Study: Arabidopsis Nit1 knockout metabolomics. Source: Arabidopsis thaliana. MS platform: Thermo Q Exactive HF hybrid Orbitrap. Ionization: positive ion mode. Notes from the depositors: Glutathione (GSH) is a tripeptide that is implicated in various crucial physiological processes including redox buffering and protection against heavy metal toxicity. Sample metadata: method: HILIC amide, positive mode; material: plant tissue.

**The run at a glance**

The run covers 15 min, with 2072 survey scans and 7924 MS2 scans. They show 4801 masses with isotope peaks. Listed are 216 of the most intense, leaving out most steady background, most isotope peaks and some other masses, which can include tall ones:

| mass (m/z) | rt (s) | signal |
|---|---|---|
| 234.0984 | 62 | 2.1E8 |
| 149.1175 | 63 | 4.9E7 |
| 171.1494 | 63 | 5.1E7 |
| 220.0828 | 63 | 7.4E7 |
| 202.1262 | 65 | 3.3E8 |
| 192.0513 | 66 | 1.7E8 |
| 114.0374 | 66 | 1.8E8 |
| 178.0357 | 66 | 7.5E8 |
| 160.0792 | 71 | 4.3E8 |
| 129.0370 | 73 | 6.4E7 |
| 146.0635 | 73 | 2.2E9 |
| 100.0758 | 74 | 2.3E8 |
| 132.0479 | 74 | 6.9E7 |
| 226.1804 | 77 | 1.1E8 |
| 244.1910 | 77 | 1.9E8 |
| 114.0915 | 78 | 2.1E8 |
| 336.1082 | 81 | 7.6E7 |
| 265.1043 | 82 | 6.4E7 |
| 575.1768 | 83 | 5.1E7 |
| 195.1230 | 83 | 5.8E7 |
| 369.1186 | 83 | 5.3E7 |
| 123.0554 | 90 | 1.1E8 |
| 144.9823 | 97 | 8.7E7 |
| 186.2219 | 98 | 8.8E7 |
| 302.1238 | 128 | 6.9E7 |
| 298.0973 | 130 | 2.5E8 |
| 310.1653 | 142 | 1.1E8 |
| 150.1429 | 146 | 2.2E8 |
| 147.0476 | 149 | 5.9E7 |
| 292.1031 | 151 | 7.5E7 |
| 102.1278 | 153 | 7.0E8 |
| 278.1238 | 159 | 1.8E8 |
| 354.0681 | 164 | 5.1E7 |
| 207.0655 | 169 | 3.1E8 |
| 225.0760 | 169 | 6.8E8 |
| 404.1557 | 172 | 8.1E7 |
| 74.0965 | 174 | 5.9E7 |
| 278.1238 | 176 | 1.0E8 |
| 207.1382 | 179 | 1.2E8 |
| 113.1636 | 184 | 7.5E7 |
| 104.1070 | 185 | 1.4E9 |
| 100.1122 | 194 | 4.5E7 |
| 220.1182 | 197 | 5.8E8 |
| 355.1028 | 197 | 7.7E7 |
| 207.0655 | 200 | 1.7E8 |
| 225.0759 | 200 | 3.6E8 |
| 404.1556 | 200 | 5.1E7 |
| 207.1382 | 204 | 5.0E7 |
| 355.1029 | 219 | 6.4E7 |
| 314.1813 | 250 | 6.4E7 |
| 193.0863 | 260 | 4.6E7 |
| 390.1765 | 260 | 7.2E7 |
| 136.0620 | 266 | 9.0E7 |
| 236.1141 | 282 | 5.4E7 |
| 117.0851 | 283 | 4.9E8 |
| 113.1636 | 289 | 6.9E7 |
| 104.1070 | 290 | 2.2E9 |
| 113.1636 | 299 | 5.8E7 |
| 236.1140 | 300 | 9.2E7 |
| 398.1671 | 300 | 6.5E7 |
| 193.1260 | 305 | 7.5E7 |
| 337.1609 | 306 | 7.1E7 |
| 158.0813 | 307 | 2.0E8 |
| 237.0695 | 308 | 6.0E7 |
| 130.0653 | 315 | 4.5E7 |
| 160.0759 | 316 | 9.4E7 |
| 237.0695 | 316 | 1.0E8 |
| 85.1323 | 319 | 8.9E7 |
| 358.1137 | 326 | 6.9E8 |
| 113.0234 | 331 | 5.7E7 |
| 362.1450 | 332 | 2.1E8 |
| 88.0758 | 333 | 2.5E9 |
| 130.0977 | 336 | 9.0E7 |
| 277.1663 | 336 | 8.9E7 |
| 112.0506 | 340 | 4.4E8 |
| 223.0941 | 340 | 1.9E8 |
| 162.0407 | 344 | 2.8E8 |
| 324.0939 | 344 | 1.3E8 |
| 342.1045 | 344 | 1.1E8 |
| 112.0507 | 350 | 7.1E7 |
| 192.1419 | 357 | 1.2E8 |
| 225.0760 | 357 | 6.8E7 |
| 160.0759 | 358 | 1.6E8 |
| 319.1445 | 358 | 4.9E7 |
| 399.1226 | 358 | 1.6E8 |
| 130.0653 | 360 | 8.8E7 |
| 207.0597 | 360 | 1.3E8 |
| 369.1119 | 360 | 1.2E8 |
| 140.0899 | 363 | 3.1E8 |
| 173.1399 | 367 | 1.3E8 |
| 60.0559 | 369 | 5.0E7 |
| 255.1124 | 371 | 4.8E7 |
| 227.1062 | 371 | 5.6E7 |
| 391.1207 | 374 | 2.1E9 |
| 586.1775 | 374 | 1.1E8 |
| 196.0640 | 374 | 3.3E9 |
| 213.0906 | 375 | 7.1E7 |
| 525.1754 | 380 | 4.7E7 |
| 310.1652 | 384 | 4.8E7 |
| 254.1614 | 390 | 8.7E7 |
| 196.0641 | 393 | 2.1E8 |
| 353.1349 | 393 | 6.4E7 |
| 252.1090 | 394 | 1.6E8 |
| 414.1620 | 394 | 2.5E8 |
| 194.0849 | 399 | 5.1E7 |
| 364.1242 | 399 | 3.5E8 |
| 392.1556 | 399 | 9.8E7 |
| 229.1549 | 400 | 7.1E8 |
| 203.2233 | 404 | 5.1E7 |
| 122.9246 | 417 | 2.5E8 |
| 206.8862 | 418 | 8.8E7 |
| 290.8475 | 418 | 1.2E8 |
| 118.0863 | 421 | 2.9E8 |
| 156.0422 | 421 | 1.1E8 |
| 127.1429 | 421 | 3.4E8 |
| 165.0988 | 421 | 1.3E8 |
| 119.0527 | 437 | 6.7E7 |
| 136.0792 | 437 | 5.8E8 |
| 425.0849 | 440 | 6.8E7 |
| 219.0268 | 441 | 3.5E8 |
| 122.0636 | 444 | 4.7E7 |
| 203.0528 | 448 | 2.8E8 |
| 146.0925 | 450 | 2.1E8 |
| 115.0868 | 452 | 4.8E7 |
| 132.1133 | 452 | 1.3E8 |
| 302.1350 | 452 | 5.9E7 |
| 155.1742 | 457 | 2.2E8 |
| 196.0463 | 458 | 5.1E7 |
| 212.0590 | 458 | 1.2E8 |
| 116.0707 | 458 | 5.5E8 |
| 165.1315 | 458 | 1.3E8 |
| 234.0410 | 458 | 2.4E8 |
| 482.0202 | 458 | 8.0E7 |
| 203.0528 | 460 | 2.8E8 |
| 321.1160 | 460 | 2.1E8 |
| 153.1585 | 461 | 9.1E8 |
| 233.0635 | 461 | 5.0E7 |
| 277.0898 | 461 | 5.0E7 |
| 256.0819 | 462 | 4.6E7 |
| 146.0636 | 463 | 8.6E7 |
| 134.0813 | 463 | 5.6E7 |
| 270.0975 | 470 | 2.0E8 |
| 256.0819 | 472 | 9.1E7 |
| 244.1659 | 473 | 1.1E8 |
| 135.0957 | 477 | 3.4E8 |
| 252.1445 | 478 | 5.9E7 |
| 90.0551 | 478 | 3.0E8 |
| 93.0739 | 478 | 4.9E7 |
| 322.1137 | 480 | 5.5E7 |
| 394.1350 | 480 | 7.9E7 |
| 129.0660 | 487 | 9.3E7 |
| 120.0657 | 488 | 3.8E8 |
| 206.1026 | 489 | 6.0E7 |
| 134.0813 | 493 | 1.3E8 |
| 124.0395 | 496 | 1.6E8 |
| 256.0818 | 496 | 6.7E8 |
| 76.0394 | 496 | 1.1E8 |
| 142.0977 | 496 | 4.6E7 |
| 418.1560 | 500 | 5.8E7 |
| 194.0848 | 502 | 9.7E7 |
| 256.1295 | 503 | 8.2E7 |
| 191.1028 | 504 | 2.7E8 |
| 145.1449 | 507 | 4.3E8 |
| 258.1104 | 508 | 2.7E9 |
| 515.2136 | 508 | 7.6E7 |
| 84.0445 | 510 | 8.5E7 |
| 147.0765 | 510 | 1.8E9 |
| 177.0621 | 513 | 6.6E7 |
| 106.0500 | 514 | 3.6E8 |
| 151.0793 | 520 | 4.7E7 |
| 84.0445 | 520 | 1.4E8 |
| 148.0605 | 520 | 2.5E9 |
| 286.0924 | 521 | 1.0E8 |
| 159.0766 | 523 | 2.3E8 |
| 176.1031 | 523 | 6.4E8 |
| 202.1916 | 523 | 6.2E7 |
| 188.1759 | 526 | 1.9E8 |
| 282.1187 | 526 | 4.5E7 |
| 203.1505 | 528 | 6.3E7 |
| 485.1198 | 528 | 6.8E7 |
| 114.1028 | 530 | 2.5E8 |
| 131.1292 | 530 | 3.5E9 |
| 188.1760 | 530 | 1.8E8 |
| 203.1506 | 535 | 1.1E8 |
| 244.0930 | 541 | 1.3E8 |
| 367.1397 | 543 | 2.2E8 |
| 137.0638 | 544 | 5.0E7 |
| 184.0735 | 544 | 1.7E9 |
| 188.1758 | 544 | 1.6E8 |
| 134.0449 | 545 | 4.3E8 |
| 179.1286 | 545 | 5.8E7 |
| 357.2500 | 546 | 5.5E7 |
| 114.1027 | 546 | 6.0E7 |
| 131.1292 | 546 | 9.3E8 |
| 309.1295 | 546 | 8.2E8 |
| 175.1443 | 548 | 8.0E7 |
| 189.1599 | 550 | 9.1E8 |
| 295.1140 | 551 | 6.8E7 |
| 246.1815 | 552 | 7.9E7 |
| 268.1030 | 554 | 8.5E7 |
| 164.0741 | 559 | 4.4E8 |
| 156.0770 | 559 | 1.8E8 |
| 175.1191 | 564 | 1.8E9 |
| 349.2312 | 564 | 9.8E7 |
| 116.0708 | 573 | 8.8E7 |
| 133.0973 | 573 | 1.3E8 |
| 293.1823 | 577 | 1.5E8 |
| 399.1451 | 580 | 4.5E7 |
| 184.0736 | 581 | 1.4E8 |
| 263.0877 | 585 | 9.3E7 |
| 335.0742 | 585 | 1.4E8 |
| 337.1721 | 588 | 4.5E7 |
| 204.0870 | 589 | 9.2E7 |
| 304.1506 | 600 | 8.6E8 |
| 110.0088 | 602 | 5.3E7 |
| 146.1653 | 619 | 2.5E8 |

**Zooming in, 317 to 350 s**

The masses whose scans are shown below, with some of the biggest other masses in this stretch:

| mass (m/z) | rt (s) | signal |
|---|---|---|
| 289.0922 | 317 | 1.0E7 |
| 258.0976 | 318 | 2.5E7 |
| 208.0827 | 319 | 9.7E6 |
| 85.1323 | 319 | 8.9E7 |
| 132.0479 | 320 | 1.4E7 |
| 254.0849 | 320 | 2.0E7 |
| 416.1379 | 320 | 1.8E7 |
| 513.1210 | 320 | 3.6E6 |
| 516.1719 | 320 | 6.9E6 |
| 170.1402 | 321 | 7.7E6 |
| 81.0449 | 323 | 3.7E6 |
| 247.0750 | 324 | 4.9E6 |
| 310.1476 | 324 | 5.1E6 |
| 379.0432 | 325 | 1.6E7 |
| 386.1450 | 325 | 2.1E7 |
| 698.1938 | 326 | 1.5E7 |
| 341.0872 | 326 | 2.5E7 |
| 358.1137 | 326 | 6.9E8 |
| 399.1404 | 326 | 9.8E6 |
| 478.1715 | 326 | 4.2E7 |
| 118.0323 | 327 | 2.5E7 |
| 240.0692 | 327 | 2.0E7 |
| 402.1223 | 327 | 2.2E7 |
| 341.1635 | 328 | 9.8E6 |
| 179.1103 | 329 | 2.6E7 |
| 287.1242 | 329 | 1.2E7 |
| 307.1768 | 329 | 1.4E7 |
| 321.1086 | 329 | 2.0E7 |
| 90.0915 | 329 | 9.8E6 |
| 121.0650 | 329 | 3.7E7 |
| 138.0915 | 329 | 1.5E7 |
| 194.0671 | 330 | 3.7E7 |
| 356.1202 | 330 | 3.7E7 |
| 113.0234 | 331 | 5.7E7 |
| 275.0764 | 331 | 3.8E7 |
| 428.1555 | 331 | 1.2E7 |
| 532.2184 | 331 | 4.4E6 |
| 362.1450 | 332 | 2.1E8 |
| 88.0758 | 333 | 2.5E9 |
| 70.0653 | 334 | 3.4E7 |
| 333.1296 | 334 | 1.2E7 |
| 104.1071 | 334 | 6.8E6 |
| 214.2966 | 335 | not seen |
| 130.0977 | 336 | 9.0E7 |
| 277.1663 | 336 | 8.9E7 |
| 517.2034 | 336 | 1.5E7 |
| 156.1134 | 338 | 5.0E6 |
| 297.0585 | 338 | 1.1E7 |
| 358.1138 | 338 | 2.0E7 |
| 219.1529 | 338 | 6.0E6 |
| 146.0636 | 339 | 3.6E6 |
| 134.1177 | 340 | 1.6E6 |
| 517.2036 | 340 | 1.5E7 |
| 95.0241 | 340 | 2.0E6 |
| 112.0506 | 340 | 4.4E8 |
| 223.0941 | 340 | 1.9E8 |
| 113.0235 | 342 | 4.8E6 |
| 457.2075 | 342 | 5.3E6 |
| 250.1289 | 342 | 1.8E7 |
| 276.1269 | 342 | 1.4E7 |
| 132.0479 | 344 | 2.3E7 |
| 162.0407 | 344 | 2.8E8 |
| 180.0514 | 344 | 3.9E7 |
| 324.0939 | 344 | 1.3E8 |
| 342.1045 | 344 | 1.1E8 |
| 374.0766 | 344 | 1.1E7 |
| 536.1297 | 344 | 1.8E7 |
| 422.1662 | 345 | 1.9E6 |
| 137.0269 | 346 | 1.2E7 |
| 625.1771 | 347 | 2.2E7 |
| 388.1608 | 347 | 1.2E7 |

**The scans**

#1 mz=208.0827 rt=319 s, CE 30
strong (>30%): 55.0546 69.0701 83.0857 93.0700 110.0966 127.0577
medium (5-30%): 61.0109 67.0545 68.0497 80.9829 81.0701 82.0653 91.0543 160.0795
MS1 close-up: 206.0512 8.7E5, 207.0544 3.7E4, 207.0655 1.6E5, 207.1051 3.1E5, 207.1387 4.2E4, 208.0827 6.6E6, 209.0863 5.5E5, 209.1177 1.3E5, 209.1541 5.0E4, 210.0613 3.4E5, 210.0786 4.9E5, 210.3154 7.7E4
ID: Ion formula probably C8H18NOS2+.
Annotated peaks: 55.0546 = C4H7+; 61.0109 = C2H5S+; 67.0545 = C5H7+; 68.0497 = C4H6N+; 69.0701 = C5H9+; 80.9829 = CH5S2+; 81.0701 = C6H9+; 82.0653 = C5H8N+; 83.0857 = C6H11+; 91.0543 = C7H7+; 93.0700 = C7H9+; 110.0966 = C7H12N+; 127.0577 = C7H11S+; 160.0795 = C7H14NOS+

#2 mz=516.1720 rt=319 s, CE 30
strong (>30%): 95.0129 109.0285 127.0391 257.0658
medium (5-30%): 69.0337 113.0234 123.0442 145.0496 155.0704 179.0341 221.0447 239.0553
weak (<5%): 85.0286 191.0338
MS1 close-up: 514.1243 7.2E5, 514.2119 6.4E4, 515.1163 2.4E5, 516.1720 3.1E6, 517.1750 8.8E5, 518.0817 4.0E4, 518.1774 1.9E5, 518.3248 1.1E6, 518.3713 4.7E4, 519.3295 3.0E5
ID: C22H30NO13+; most likely C22H26O13 as [M+NH4]+. No structure assigned.
Annotated peaks: 69.0337 = C4H5O+; 85.0286 = C4H5O2+; 95.0129 = C5H3O2+; 109.0285 = C6H5O2+; 113.0234 = C5H5O3+; 123.0442 = C7H7O2+; 127.0391 = C6H7O3+; 145.0496 = C6H9O4+; 155.0704 = C8H11O3+; 179.0341 = C9H7O4+; 191.0338 = C10H7O4+; 221.0447 = C11H9O5+; 239.0553 = C11H11O6+; 257.0658 = C11H13O7+

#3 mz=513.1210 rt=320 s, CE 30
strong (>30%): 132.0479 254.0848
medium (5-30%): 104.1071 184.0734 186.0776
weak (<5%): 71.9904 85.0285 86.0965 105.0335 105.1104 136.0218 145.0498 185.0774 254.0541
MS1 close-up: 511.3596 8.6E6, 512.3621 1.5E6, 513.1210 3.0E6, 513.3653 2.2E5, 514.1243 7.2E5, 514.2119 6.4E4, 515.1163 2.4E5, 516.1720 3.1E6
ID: C18H29N2O11S2+; most likely C18H25NO11S2 as [M+NH4]+. No structure assigned.
Annotated peaks: 85.0285 = C4H5O2+; 104.1071 = C5H14NO+; 105.0335 = C7H5O+; 132.0479 = C5H10NOS+; 254.0848 = C12H16NO3S+
Chance of each structure for C18H25NO11S2 [M+NH4]+: O=C(OCCCCC(=NOS(=O)(=O)O)SC1OC(CO)C(O)C(O)C1O)c1ccccc1: 9%; 2-Benzoyloxy-1-ethylethyl glucosinolate, CCC(COC(=O)c1ccccc1)C(=NOS(=O)(=O)O)SC1OC(CO)C(O)C(O)C1O: 4%; none of these: 87%

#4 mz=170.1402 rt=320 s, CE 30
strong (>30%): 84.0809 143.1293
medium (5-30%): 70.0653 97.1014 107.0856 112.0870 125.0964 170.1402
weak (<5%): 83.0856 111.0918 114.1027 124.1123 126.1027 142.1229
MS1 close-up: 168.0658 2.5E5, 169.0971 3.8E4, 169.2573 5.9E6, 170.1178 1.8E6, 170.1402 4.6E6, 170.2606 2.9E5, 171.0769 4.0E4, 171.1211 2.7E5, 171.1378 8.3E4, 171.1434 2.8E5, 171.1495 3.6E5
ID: C7H16N5+; most likely C7H15N5 as [M+H]+. No structure assigned.
Annotated peaks: 70.0653 = C4H8N+; 84.0809 = C5H10N+; 112.0870 = C5H10N3+; 143.1293 = C6H15N4+; 170.1402 = C7H16N5+ precursor

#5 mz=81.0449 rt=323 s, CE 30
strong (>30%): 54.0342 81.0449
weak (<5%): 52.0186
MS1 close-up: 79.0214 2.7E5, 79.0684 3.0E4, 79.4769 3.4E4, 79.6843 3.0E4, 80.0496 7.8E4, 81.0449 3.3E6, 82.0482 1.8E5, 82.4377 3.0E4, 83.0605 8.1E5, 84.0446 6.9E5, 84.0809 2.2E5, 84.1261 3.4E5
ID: C4H5N2+; most likely C4H4N2 as [M+H]+. No structure assigned.
Annotated peaks: 52.0186 = C3H2N+; 54.0342 = C3H4N+; 81.0449 = C4H5N2+ precursor
Chance of each structure for C4H4N2 [M+H]+: Pyrazine, c1cnccn1: 16%; Pyrimidine, c1cncnc1: 11%; Pyridazine, c1ccnnc1: 6%; none of these: 67%

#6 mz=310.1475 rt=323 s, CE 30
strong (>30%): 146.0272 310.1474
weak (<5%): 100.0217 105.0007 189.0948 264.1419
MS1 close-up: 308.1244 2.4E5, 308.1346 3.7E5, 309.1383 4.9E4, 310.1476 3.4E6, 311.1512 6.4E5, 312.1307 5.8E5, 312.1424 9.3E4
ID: C16H24NO3S+; most likely C16H23NO3S as [M+H]+. No structure assigned. Likely class: Carboxylic acids and derivatives.
Annotated peaks: 100.0217 = C4H6NS+; 146.0272 = C5H8NO2S+; 310.1474 = C16H24NO3S+ precursor
Chance of each structure for C16H23NO3S [M+H]+: CCC(C)(C)c1ccc(OCC2NC(C(=O)O)CS2)cc1: 16%; Cc1ccc(C(C)(C)C)c(OCC2NC(C(=O)O)CS2)c1: 4%; none of these: 80%

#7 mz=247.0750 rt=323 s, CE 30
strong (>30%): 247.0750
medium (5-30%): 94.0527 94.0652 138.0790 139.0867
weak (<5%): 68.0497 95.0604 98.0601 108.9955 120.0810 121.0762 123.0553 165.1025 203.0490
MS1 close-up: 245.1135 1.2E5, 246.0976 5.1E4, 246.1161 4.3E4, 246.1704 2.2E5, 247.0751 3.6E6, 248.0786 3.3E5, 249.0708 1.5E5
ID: Ion formula C9H15N2O4S+; adduct and structure open.
Annotated peaks: 68.0497 = C4H6N+; 94.0527 = C5H6N2+•; 94.0652 = C6H8N+; 95.0604 = C5H7N2+; 98.0601 = C5H8NO+; 108.9955 = C2H5O3S+; 120.0810 = C8H10N+; 121.0762 = C7H9N2+; 123.0553 = C6H7N2O+; 138.0790 = C7H10N2O+•; 139.0867 = C7H11N2O+; 165.1025 = C9H13N2O+; 203.0490 = C7H11N2O3S+; 247.0750 = C9H15N2O4S+ precursor

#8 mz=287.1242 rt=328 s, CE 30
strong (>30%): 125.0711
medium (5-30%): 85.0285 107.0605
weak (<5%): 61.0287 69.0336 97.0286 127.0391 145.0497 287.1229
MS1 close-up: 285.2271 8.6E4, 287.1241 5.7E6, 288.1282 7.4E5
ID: C12H19N2O6+; most likely C12H18N2O6 as [M+H]+. No structure assigned.
Annotated peaks: 85.0285 = C4H5O2+; 107.0605 = C6H7N2+; 125.0711 = C6H9N2O+; 287.1229 = C12H19N2O6+ precursor

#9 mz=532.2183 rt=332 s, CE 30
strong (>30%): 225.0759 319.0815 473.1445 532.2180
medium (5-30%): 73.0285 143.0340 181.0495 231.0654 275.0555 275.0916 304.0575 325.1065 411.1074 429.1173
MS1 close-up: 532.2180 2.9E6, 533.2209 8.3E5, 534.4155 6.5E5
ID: Ion formula probably C27H34NO10+.
Annotated peaks: 73.0285 = C3H5O2+; 143.0340 = C6H7O4+; 181.0495 = C9H9O4+; 225.0759 = C11H13O5+; 231.0654 = C13H11O4+; 275.0555 = C14H11O6+; 275.0916 = C15H15O5+; 319.0815 = C16H15O7+; 325.1065 = C19H17O5+; 429.1173 = C22H21O9+; 473.1445 = C24H25O10+; 532.2180 = C27H34NO10+ precursor

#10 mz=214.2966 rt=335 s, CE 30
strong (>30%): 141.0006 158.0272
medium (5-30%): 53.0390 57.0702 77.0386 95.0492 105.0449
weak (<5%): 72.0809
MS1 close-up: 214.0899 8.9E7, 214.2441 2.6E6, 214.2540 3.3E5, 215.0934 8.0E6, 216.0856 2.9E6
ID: Not annotated.

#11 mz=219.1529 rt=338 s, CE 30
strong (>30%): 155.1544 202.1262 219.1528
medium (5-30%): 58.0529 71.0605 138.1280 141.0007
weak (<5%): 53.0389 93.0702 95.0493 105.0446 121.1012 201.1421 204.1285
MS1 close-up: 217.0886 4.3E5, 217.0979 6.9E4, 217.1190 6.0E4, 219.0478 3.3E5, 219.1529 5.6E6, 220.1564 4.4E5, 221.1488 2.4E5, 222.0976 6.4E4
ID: C10H23N2OS+; most likely C10H22N2OS as [M+H]+. No structure assigned.
Annotated peaks: 71.0605 = C3H7N2+; 138.1280 = C9H16N+; 155.1544 = C9H19N2+; 202.1262 = C10H20NOS+; 219.1528 = C10H23N2OS+ precursor
Chance of each structure for C10H22N2OS [M+H]+: C[S+]([O-])CCCCCCCCC(=N)N (in silico): 19%; C[S+]([O-])CCCCCCCCC=NN (in silico): 3%; none of these: 78%

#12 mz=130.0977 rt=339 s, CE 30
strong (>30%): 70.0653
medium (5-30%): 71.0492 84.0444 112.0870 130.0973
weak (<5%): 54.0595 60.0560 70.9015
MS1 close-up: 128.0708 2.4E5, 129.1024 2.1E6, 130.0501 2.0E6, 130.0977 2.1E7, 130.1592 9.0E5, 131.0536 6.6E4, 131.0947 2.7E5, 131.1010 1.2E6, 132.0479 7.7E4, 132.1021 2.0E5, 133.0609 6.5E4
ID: C5H12N3O+; most likely C5H11N3O as [M+H]+. No structure assigned.
Annotated peaks: 70.0653 = C4H8N+; 71.0492 = C4H7O+; 84.0444 = C4H6NO+; 112.0870 = C5H10N3+; 130.0973 = C5H12N3O+ precursor
Chance of each structure for C5H11N3O [M+H]+: 4-guanidinobutanal, N=C(N)NCCCC=O: 18%; 2-hydroxypyrrolidine-1-carboximidamide, N=C(N)N1CCCC1O: 15%; none of these: 67%

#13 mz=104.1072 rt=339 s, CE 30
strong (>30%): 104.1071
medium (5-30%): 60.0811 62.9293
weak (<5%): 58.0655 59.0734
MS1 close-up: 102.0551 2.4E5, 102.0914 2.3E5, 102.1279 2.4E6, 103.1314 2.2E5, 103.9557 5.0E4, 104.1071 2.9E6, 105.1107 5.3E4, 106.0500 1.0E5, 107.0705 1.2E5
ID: C5H14NO, seen as [M]+; assigned to Choline, C[N+](C)(C)CCO.
Annotated peaks: 58.0655 = C3H8N+ dimethyliminium; 60.0811 = C3H10N+ protonated trimethylamine; 104.1071 = C5H14NO+ precursor
Chance of each structure for C5H14NO [M]+: Choline, C[N+](C)(C)CCO: 91%; none of these: 9%

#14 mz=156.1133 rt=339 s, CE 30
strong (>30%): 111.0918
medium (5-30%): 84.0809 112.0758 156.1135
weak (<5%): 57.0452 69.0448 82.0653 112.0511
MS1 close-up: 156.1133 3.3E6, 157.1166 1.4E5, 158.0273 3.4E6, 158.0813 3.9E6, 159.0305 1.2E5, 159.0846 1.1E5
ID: Ion formula C7H14N3O+; adduct and structure open.
Annotated peaks: 84.0809 = C5H10N+; 111.0918 = C6H11N2+; 112.0758 = C6H10NO+; 156.1135 = C7H14N3O+ precursor

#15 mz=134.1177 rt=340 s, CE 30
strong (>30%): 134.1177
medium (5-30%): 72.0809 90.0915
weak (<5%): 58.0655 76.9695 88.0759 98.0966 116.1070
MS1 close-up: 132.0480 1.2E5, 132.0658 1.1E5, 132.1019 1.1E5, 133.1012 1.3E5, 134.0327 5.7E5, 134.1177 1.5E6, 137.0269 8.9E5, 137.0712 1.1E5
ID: Ion formula C6H16NO2+; adduct and structure open. Likely class: Organonitrogen compounds.
Annotated peaks: 58.0655 = C3H8N+; 72.0809 = C4H10N+; 90.0915 = C4H12NO+; 98.0966 = C6H12N+; 116.1070 = C6H14NO+; 134.1177 = C6H16NO2+ precursor

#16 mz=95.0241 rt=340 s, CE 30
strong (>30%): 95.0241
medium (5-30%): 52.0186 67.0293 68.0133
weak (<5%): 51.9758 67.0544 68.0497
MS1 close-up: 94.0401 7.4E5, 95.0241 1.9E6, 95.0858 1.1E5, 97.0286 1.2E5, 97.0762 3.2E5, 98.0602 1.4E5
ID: Ion formula C4H3N2O+; adduct and structure open.
Annotated peaks: 52.0186 = C3H2N+; 67.0293 = C3H3N2+; 68.0133 = C3H2NO+; 95.0241 = C4H3N2O+ precursor

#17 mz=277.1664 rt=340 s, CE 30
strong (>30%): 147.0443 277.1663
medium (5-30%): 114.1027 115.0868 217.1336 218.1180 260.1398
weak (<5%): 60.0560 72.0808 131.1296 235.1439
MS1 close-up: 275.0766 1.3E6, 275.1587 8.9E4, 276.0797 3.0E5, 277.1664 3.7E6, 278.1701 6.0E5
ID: Level 3: C14H20N4O2 | [M+H]+ | Coumaroyl agmatine or isomer | NC(N)=NCCCCNC(=O)C=Cc1ccc(O)cc1.
Annotated peaks: 72.0808 = C4H10N+; 114.1027 = C5H12N3+; 115.0868 = C5H11N2O+; 131.1296 = C5H15N4+; 147.0443 = C9H7O2+; 217.1336 = C13H17N2O+; 218.1180 = C13H16NO2+; 235.1439 = C13H19N2O2+; 260.1398 = C14H18N3O2+; 277.1663 = C14H21N4O2+ precursor

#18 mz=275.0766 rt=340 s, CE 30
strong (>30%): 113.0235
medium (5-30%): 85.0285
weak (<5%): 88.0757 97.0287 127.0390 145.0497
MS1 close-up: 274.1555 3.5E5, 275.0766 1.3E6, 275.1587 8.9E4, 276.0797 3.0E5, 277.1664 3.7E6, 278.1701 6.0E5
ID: Ion formula C11H15O8+; adduct and structure open.
Annotated peaks: 85.0285 = C4H5O2+; 113.0235 = C5H5O3+

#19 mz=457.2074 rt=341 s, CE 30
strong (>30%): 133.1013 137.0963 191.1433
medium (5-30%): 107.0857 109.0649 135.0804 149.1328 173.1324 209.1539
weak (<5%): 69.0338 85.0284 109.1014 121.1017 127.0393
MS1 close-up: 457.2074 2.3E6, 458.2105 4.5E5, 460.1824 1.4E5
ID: Ion formula C22H33O10+; adduct and structure open.
Annotated peaks: 85.0284 = C4H5O2+; 107.0857 = C8H11+; 109.0649 = C7H9O+; 121.1017 = C9H13+; 133.1013 = C10H13+; 135.0804 = C9H11O+; 137.0963 = C9H13O+; 149.1328 = C11H17+; 173.1324 = C13H17+; 191.1433 = C13H19O+; 209.1539 = C13H21O2+

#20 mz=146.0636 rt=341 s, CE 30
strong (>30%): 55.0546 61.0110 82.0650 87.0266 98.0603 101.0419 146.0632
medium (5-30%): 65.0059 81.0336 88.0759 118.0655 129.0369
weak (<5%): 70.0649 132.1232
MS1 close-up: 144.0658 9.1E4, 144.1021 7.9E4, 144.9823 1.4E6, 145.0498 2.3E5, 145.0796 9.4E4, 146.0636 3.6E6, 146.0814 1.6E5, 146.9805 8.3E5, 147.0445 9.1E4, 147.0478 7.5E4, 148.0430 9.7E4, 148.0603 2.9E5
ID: Ion formula C6H12NOS+; adduct and structure open.
Annotated peaks: 55.0546 = C4H7+; 61.0110 = C2H5S+; 65.0059 = CH5OS+; 70.0649 = C4H8N+; 81.0336 = C5H5O+; 82.0650 = C5H8N+; 87.0266 = C4H7S+; 88.0759 = C4H10NO+; 98.0603 = C5H8NO+; 101.0419 = C5H9S+; 129.0369 = C6H9OS+; 146.0632 = C6H12NOS+ precursor

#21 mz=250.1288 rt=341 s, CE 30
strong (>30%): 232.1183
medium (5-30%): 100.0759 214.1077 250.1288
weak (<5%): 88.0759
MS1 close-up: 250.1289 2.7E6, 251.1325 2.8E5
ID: C10H20NO6+; most likely C10H19NO6 as [M+H]+. No structure assigned.
Annotated peaks: 100.0759 = C5H10NO+; 214.1077 = C10H16NO4+; 232.1183 = C10H18NO5+; 250.1288 = C10H20NO6+ precursor
Chance of each structure for C10H19NO6 [M+H]+: 1-deoxy-1-(4-morpholinyl)-alpha-d-fructopyranose, OC1COC(O)(CN2CCOCC2)C(O)C1O: 25%; OCC1OC(O)(CN2CCOCC2)C(O)C1O: 8%; OCC1OC(O)C(N2CCOCC2)C(O)C1O (in silico): 3%; none of these: 64%

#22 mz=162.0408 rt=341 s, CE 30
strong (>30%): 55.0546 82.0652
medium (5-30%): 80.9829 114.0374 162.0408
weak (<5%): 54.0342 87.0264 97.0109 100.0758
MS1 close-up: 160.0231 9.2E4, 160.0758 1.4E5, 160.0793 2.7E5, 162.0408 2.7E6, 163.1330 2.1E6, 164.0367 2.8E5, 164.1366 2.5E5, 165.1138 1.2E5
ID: Ion formula C6H12NS2+; adduct and structure open.
Annotated peaks: 55.0546 = C4H7+; 80.9829 = CH5S2+; 82.0652 = C5H8N+; 114.0374 = C5H8NS+; 162.0408 = C6H12NS2+ precursor

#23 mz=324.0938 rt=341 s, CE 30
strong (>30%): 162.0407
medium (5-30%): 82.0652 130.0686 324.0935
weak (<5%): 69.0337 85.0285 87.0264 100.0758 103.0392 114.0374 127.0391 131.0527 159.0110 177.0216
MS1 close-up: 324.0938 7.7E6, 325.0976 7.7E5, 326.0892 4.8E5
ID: Ion formula probably C12H22NO5S2+.
Annotated peaks: 82.0652 = C5H8N+; 87.0264 = C4H7S+; 130.0686 = C6H12NS+; 162.0407 = C6H12NS2+; 324.0935 = C12H22NO5S2+ precursor

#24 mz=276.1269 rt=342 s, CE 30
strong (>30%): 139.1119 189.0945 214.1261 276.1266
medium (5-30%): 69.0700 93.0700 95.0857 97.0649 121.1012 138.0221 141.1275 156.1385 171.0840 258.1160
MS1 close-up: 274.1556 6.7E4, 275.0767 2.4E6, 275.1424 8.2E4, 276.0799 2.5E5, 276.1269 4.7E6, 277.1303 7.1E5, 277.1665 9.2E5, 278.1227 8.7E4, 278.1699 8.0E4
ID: Ion formula C12H22NO4S+; adduct and structure open.
Annotated peaks: 69.0700 = C5H9+; 93.0700 = C7H9+; 95.0857 = C7H11+; 97.0649 = C6H9O+; 121.1012 = C9H13+; 138.0221 = C3H8NO3S+; 139.1119 = C9H15O+; 141.1275 = C9H17O+; 156.1385 = C9H18NO+; 171.0840 = C9H15OS+; 189.0945 = C9H17O2S+; 214.1261 = C11H20NOS+; 258.1160 = C12H20NO3S+; 276.1266 = C12H22NO4S+ precursor

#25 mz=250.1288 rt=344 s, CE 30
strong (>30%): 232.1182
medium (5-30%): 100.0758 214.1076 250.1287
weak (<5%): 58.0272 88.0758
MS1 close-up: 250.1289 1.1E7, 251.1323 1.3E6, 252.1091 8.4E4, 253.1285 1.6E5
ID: C10H20NO6+; most likely C10H19NO6 as [M+H]+. No structure assigned.
Annotated peaks: 100.0758 = C5H10NO+; 214.1076 = C10H16NO4+; 232.1182 = C10H18NO5+; 250.1287 = C10H20NO6+ precursor
Chance of each structure for C10H19NO6 [M+H]+: 1-deoxy-1-(4-morpholinyl)-alpha-d-fructopyranose, OC1COC(O)(CN2CCOCC2)C(O)C1O: 25%; OCC1OC(O)(CN2CCOCC2)C(O)C1O: 8%; OCC1OC(O)C(N2CCOCC2)C(O)C1O (in silico): 3%; none of these: 64%

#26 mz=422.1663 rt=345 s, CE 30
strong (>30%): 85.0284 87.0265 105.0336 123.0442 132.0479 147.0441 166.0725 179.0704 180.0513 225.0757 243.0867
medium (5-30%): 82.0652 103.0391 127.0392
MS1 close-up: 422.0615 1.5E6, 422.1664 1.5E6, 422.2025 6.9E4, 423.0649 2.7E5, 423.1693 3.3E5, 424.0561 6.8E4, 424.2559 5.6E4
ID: Ion formula C17H28NO11+; adduct and structure open.
Annotated peaks: 85.0284 = C4H5O2+; 103.0391 = C4H7O3+; 105.0336 = C7H5O+; 123.0442 = C7H7O2+; 127.0392 = C6H7O3+; 147.0441 = C9H7O2+; 179.0704 = C10H11O3+; 180.0513 = C5H10NO6+; 225.0757 = C11H13O5+; 243.0867 = C11H15O6+

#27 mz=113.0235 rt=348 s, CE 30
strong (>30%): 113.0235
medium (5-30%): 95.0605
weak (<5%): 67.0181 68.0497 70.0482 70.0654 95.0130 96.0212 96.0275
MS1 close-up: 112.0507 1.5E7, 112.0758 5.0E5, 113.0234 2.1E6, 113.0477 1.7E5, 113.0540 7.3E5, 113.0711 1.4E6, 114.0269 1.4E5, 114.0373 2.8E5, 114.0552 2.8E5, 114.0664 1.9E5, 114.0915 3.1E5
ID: Ion formula C5H5O3+; adduct and structure open. This scan alone may not settle the call. The spectrum may be mixed.

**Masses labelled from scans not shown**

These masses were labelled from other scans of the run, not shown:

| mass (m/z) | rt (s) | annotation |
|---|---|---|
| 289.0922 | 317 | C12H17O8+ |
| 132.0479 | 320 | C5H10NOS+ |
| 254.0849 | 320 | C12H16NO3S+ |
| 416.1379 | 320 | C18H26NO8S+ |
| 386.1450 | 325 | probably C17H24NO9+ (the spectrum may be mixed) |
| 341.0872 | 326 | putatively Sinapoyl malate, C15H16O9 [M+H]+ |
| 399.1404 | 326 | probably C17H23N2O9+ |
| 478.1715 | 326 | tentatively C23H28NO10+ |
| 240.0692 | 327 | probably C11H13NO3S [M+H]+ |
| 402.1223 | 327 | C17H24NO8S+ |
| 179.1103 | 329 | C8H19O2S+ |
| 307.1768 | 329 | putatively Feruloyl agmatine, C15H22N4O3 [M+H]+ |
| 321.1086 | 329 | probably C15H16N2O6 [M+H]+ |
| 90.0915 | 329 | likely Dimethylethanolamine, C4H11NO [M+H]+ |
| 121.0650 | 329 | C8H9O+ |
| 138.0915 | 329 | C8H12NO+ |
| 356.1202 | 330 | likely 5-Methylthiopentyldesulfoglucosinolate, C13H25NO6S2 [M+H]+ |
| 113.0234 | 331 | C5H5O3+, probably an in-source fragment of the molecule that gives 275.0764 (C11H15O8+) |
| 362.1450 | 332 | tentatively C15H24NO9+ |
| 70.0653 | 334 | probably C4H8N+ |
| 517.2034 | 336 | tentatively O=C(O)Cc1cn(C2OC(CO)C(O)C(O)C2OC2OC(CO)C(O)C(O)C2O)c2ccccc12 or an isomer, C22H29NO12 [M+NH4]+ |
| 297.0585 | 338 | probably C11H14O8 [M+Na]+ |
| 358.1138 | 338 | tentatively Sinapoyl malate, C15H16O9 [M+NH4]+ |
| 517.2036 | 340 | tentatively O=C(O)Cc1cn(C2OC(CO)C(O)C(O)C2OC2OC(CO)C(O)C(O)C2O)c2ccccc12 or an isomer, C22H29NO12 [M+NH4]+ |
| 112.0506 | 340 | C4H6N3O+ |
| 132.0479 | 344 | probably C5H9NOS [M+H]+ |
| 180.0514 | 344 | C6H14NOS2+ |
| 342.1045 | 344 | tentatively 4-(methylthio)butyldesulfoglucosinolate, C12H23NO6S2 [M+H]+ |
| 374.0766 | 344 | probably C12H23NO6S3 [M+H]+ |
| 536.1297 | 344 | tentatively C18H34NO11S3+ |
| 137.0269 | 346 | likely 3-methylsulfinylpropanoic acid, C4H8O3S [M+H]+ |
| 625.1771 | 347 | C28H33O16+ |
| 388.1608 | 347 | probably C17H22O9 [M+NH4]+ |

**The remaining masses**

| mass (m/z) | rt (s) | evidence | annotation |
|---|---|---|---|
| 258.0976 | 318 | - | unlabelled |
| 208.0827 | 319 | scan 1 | tentatively C8H18NOS2+ |
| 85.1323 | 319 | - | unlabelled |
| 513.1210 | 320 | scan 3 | probably C18H25NO11S2 [M+NH4]+ |
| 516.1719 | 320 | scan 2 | probably C22H26O13 [M+NH4]+ |
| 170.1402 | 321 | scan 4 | probably C7H15N5 [M+H]+ |
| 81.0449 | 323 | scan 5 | probably C4H4N2 [M+H]+ |
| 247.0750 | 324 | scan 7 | C9H15N2O4S+ |
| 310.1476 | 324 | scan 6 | probably C16H23NO3S [M+H]+ |
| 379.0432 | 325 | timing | probably [M+K]+ of the molecule that gives 341.0872 (putatively Sinapoyl malate) |
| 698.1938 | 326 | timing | probably [2M+NH4]+ of the molecule that gives 341.0872 (putatively Sinapoyl malate) |
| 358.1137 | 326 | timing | probably [M+NH4]+ of the molecule that gives 341.0872 (putatively Sinapoyl malate) |
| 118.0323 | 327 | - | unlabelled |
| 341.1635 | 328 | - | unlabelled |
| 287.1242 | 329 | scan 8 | probably C12H18N2O6 [M+H]+ |
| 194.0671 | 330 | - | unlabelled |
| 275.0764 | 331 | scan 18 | C11H15O8+ |
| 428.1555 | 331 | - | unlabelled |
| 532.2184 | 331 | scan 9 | tentatively C27H34NO10+ |
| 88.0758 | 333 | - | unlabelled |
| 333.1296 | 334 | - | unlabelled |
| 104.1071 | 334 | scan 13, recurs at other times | Choline, C5H14NO [M]+ (perhaps background, or a peak's tail) |
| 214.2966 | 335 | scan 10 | unlabelled |
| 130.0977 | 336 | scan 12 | probably C5H11N3O [M+H]+ |
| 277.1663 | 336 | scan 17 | tentatively Coumaroyl agmatine or an isomer, C14H20N4O2 [M+H]+ |
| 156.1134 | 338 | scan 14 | C7H14N3O+ |
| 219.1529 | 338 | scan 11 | probably C10H22N2OS [M+H]+ |
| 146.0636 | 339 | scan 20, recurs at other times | C6H12NOS+ (perhaps background, or a peak's tail) |
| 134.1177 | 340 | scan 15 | C6H16NO2+ |
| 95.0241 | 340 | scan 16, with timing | probably [M+H-NH3]+ of the molecule that gives 112.0506 (C4H5N3O) |
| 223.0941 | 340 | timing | probably [2M+H]+ of the molecule that gives 112.0506 (C4H5N3O) |
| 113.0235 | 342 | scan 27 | probably C5H5O3+ (the spectrum may be mixed) |
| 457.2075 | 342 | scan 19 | C22H33O10+ |
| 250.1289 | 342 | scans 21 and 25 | probably C10H19NO6 [M+H]+ |
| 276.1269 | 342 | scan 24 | C12H22NO4S+ |
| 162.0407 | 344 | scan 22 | C6H12NS2+ |
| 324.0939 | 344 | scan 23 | tentatively C12H22NO5S2+ |
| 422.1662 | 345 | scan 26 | C17H28NO11+ |

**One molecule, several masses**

- At 326 s, 4 masses probably come from one molecule, putatively Sinapoyl malate (C15H16O9): 341.0872 [M+H]+, 358.1137 [M+NH4]+, 379.0432 [M+K]+ and 698.1938 [2M+NH4]+.
- At 340 s, 3 masses probably come from one molecule, C4H5N3O: 112.0506 [M+H]+, 223.0941 [2M+H]+ and 95.0241 [M+H-NH3]+.